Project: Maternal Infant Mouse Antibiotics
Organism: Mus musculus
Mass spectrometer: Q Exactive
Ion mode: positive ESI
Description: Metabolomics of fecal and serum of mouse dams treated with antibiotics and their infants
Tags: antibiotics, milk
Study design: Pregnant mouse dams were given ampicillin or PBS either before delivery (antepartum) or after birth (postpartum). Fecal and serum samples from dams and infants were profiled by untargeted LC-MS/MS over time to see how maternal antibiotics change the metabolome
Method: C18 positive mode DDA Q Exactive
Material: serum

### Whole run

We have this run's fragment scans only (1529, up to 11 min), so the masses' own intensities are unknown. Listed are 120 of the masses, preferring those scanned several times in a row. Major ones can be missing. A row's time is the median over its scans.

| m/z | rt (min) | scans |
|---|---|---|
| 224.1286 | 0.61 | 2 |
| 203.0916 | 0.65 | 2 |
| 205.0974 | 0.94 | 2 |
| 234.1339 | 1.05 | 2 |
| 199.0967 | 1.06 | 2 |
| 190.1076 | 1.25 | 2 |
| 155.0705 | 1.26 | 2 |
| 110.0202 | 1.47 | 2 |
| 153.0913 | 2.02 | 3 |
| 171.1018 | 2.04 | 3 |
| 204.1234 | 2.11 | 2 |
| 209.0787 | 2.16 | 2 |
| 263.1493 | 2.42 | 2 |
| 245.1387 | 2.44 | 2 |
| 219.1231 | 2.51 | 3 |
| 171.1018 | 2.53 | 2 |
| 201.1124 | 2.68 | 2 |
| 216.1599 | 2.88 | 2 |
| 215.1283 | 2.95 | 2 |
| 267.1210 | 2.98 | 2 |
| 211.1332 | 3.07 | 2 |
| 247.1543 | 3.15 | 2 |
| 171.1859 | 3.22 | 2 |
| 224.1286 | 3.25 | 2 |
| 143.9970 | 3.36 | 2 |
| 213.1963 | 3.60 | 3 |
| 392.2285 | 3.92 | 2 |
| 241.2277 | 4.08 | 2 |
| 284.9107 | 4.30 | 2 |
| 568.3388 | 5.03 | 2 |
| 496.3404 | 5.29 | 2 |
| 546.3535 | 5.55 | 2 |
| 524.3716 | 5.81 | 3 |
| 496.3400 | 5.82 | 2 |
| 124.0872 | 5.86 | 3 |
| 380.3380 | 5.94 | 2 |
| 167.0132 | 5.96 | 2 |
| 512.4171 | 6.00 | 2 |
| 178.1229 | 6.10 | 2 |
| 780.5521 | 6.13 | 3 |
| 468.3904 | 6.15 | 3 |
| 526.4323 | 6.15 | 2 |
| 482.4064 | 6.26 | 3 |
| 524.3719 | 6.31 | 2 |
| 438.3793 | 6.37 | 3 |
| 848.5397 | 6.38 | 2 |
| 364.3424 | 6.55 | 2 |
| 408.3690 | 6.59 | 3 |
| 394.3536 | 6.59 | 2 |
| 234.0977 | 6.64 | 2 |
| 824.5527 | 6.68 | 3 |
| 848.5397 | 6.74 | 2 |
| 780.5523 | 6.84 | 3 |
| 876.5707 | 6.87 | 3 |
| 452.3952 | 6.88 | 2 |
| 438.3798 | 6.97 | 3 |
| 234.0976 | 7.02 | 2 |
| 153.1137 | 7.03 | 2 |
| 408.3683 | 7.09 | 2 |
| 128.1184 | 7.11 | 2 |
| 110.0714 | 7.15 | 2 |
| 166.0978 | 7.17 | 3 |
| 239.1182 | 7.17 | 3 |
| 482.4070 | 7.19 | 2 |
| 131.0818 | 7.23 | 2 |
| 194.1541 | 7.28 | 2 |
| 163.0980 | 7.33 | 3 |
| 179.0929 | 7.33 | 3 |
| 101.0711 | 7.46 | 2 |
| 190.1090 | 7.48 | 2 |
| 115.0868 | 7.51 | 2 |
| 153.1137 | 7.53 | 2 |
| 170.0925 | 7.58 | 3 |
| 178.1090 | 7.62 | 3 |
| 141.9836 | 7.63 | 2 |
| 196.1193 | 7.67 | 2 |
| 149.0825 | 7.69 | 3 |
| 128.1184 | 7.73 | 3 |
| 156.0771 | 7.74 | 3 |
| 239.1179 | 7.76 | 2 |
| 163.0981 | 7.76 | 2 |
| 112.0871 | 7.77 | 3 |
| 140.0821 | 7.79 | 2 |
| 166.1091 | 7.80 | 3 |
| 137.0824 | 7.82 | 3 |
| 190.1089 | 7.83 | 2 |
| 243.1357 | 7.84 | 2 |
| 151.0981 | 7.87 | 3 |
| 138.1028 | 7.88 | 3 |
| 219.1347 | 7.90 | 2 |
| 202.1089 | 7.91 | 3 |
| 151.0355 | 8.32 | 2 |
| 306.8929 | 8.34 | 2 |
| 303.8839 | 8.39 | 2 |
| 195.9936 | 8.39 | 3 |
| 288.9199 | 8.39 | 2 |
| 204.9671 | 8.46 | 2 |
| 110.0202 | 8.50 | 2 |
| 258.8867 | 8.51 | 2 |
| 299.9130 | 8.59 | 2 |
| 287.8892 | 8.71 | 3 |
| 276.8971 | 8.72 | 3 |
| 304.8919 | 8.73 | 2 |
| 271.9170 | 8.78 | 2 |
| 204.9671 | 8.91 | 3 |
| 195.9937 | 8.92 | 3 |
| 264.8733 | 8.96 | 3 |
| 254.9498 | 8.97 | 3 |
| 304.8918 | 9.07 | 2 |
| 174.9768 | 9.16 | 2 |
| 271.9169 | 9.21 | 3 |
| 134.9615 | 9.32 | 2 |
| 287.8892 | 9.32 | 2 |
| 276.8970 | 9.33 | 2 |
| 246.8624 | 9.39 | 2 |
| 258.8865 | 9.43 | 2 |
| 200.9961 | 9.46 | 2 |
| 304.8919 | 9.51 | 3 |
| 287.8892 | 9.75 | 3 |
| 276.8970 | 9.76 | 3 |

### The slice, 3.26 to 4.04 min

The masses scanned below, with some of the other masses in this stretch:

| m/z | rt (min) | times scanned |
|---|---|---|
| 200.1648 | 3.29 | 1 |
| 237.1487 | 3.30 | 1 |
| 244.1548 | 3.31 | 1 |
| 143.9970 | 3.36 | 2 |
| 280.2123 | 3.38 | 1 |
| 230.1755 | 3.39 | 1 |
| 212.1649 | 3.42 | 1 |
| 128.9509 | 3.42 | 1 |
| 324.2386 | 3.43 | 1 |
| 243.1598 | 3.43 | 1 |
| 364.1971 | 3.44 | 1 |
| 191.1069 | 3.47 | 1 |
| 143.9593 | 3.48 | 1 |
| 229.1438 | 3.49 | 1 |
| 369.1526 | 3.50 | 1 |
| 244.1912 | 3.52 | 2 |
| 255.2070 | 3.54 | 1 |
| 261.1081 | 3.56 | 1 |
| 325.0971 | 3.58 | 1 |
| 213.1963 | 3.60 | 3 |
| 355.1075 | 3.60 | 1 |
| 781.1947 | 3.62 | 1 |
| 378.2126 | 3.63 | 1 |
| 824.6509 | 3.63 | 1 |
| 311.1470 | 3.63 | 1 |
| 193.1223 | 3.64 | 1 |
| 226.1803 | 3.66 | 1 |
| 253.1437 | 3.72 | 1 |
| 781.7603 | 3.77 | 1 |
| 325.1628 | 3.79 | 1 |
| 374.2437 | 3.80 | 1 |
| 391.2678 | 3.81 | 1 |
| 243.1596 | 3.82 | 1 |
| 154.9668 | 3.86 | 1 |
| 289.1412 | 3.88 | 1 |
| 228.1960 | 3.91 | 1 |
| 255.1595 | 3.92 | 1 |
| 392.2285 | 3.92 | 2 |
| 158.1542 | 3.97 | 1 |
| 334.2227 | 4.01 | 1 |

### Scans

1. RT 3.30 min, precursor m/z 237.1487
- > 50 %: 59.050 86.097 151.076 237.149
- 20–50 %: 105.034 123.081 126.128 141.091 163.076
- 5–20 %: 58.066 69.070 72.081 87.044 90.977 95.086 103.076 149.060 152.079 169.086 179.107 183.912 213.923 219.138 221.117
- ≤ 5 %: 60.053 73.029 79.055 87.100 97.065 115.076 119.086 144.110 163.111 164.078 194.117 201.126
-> Fragments with one fitting formula: 151.076 C9H11O2+, 126.128 C8H16N+, 123.081 C8H11O+, 86.097 C5H12N+, 59.050 C3H7O+. Possible markers: 86.097 (leucine or isoleucine immonium).

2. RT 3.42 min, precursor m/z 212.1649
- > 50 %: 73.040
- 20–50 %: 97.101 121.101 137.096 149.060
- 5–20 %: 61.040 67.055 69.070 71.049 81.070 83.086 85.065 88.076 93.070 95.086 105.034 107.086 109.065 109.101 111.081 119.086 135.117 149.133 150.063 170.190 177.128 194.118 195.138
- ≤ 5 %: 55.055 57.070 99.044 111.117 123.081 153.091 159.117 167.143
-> Neutral losses: NH3 to 195.138, C3H9NO2 to 121.101. Fragments: 137.096 C9H13O+, 121.101 C9H13+, 105.034 C7H5O+, 97.101 C7H13+. C12H22NO2+; most likely C12H18O2 as [M+NH4]+. No structure assigned. (p = 0.74)

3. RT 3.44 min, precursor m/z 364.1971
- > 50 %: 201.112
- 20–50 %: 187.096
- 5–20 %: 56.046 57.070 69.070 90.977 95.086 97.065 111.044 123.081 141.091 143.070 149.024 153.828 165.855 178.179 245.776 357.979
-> C16H30NO8+; most likely C16H26O8 as [M+NH4]+. No structure assigned. This scan alone may not settle the call. (p = 0.87)

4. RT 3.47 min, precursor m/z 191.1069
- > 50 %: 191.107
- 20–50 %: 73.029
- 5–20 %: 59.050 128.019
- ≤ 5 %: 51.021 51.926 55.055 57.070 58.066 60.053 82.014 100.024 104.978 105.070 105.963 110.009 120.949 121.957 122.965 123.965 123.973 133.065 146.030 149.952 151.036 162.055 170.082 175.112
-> Peaks explained: 73.029 C3H5O2+, 59.050 C3H7O+. Ion formula probably C12H15O2+. (p = 0.66)

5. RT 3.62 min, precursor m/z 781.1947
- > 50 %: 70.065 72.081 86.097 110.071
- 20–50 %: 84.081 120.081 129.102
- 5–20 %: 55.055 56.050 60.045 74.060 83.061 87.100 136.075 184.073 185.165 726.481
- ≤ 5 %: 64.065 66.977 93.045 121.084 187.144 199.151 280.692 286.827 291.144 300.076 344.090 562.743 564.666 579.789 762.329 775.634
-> Fragments with one fitting formula: 129.102 C6H13N2O+, 110.071 C5H8N3+, 86.097 C5H12N+, 72.081 C4H10N+, 70.065 C4H8N+. Possible markers: 110.071 (histidine immonium), 70.065 (proline immonium).

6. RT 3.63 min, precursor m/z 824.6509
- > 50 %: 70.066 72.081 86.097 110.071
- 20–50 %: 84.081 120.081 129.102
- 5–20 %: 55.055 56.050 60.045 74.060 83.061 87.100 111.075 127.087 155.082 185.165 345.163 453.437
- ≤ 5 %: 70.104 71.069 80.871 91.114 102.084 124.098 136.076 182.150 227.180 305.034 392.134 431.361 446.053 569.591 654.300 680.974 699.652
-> Fragments with one fitting formula: 110.071 C5H8N3+, 86.097 C5H12N+, 84.081 C5H10N+, 72.081 C4H10N+, 70.066 C4H8N+. Possible markers: 110.071 (histidine immonium), 86.097 (leucine or isoleucine immonium), 84.081 (lysine or pipecolate immonium).

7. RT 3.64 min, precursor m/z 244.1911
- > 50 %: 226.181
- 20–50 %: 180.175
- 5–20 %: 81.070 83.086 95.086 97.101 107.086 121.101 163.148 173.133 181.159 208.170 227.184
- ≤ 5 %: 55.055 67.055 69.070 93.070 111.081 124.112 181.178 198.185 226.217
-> Assigned ions: 226.181 C13H24NO2+, 208.170 C13H22NO+, 180.175 C12H22N+, 163.148 C12H19+. C13H26NO3+; most likely C13H25NO3 as [M+H]+. No structure assigned. (p = 0.98). Class: Fatty Acyls.
Ranked candidates for C13H25NO3 [M+H]+: 13-amino-13-oxotridecanoic acid, NC(=O)CCCCCCCCCCCC(=O)O (in silico) (0.21) | none of these (0.79)

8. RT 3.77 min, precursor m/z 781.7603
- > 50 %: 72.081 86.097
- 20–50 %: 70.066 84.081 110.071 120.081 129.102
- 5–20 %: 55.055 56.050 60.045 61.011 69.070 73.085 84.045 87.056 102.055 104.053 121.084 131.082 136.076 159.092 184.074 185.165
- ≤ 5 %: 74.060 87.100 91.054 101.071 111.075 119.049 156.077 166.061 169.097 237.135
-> Fragments with one fitting formula: 120.081 C8H10N+, 110.071 C5H8N3+, 86.097 C5H12N+, 84.081 C5H10N+, 72.081 C4H10N+. Possible markers: 120.081 (phenylalanine immonium), 110.071 (histidine immonium), 84.081 (lysine or pipecolate immonium).

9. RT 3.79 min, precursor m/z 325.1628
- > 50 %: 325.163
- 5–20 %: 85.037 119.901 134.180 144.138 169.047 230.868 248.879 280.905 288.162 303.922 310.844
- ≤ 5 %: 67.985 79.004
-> Ion formula probably C15H26NaO6+. This scan alone may not settle the call.

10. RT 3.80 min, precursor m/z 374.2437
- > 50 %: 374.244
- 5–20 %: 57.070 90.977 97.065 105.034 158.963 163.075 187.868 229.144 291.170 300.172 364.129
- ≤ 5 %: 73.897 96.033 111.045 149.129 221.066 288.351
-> Fragments with one fitting formula: 149.129 C6H17N2O2+, 97.065 C6H9O+, 57.070 C4H9+.

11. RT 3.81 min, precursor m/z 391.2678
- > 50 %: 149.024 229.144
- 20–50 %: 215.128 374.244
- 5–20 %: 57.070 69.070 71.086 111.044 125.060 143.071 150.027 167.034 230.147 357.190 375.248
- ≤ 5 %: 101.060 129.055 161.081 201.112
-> Fragments with one fitting formula: 143.071 C7H11O3+, 125.060 C7H9O2+, 111.044 C6H7O2+, 71.086 C5H11+, 69.070 C5H9+.

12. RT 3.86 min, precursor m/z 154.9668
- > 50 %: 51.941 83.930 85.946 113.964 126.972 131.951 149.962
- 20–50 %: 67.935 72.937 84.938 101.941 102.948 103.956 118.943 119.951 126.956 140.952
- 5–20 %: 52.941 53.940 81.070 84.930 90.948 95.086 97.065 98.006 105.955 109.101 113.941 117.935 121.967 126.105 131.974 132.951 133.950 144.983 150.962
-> Likely inorganic or metal-containing ion. (p = 0.80)

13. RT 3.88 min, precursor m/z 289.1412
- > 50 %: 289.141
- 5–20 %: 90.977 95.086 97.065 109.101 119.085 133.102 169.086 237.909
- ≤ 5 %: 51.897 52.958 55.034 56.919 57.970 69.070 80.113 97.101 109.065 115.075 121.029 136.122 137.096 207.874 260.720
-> C15H22NaO4+; most likely C15H22O4 as [M+Na]+. No structure assigned. This ion alone may not settle the call. (p = 0.77)

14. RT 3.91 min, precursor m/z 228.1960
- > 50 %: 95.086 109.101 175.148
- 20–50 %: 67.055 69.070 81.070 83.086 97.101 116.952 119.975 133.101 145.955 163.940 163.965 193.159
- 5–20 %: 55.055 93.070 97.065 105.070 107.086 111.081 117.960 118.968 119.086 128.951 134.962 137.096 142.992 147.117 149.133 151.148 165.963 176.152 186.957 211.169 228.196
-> Peaks explained: 193.159 C13H21O+, 175.148 C13H19+, 109.101 C8H13+, 95.086 C7H11+, 83.086 C6H11+, 81.070 C6H9+. The ion is C13H26NO2+. (p = 0.99)

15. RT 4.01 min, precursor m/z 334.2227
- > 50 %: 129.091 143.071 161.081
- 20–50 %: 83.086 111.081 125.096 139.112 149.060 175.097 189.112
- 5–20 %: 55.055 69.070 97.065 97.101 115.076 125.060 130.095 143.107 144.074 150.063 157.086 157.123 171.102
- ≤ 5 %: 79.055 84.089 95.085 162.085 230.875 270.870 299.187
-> Assigned product ions: 143.071 C7H11O3+, 129.091 C7H13O2+. C16H32NO6+; most likely C16H28O6 as [M+NH4]+. No structure assigned. (p = 0.87)

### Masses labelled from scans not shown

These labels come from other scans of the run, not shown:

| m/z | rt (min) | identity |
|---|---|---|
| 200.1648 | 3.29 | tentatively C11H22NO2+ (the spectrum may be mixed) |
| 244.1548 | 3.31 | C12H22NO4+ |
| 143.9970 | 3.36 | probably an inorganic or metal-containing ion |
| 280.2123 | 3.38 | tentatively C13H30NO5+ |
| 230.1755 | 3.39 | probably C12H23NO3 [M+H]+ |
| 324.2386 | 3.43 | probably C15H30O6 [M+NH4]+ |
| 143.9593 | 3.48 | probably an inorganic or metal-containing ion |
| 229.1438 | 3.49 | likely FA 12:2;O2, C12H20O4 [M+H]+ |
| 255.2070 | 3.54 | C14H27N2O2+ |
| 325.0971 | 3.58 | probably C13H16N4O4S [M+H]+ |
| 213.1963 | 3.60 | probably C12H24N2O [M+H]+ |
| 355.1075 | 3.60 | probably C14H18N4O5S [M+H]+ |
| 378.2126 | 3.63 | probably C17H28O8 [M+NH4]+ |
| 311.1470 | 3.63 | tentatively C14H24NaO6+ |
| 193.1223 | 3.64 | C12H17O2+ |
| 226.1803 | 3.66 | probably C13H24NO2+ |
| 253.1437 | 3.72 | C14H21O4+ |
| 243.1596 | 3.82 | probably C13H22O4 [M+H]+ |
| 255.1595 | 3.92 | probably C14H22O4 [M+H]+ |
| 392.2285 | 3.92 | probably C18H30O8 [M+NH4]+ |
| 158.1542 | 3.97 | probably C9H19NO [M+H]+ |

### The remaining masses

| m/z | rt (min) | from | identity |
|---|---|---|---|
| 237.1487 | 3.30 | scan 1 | unlabelled |
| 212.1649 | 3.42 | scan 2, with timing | probably [M+H-H2O]+ of the molecule that gives 230.1755 (C12H23NO3) |
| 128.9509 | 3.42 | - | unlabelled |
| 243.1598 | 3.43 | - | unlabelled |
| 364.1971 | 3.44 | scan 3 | probably C16H26O8 [M+NH4]+ |
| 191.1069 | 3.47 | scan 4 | tentatively C12H15O2+ |
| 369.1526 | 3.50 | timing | probably [M+Na]+ of the molecule that gives 364.1971 (C16H26O8) |
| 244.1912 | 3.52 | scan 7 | probably C13H25NO3 [M+H]+ |
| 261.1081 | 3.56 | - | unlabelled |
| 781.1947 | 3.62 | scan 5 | unlabelled |
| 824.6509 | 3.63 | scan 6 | unlabelled |
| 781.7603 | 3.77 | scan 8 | unlabelled |
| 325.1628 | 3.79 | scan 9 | tentatively C15H26NaO6+ |
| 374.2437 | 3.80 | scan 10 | unlabelled |
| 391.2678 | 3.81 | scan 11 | unlabelled |
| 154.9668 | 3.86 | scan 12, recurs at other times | probably an inorganic or metal-containing ion (perhaps background, or a peak's tail) |
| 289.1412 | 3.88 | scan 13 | probably C15H22O4 [M+Na]+ |
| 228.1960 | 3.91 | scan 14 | C13H26NO2+ |
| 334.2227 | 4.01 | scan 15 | probably C16H28O6 [M+NH4]+ |

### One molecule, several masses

- At 3.39 min, 2 masses probably come from one molecule, C12H23NO3: 230.1755 [M+H]+ and 212.1649 [M+H-H2O]+.
- At 3.44 min, 2 masses probably come from one molecule, C16H26O8: 364.1971 [M+NH4]+ and 369.1526 [M+Na]+.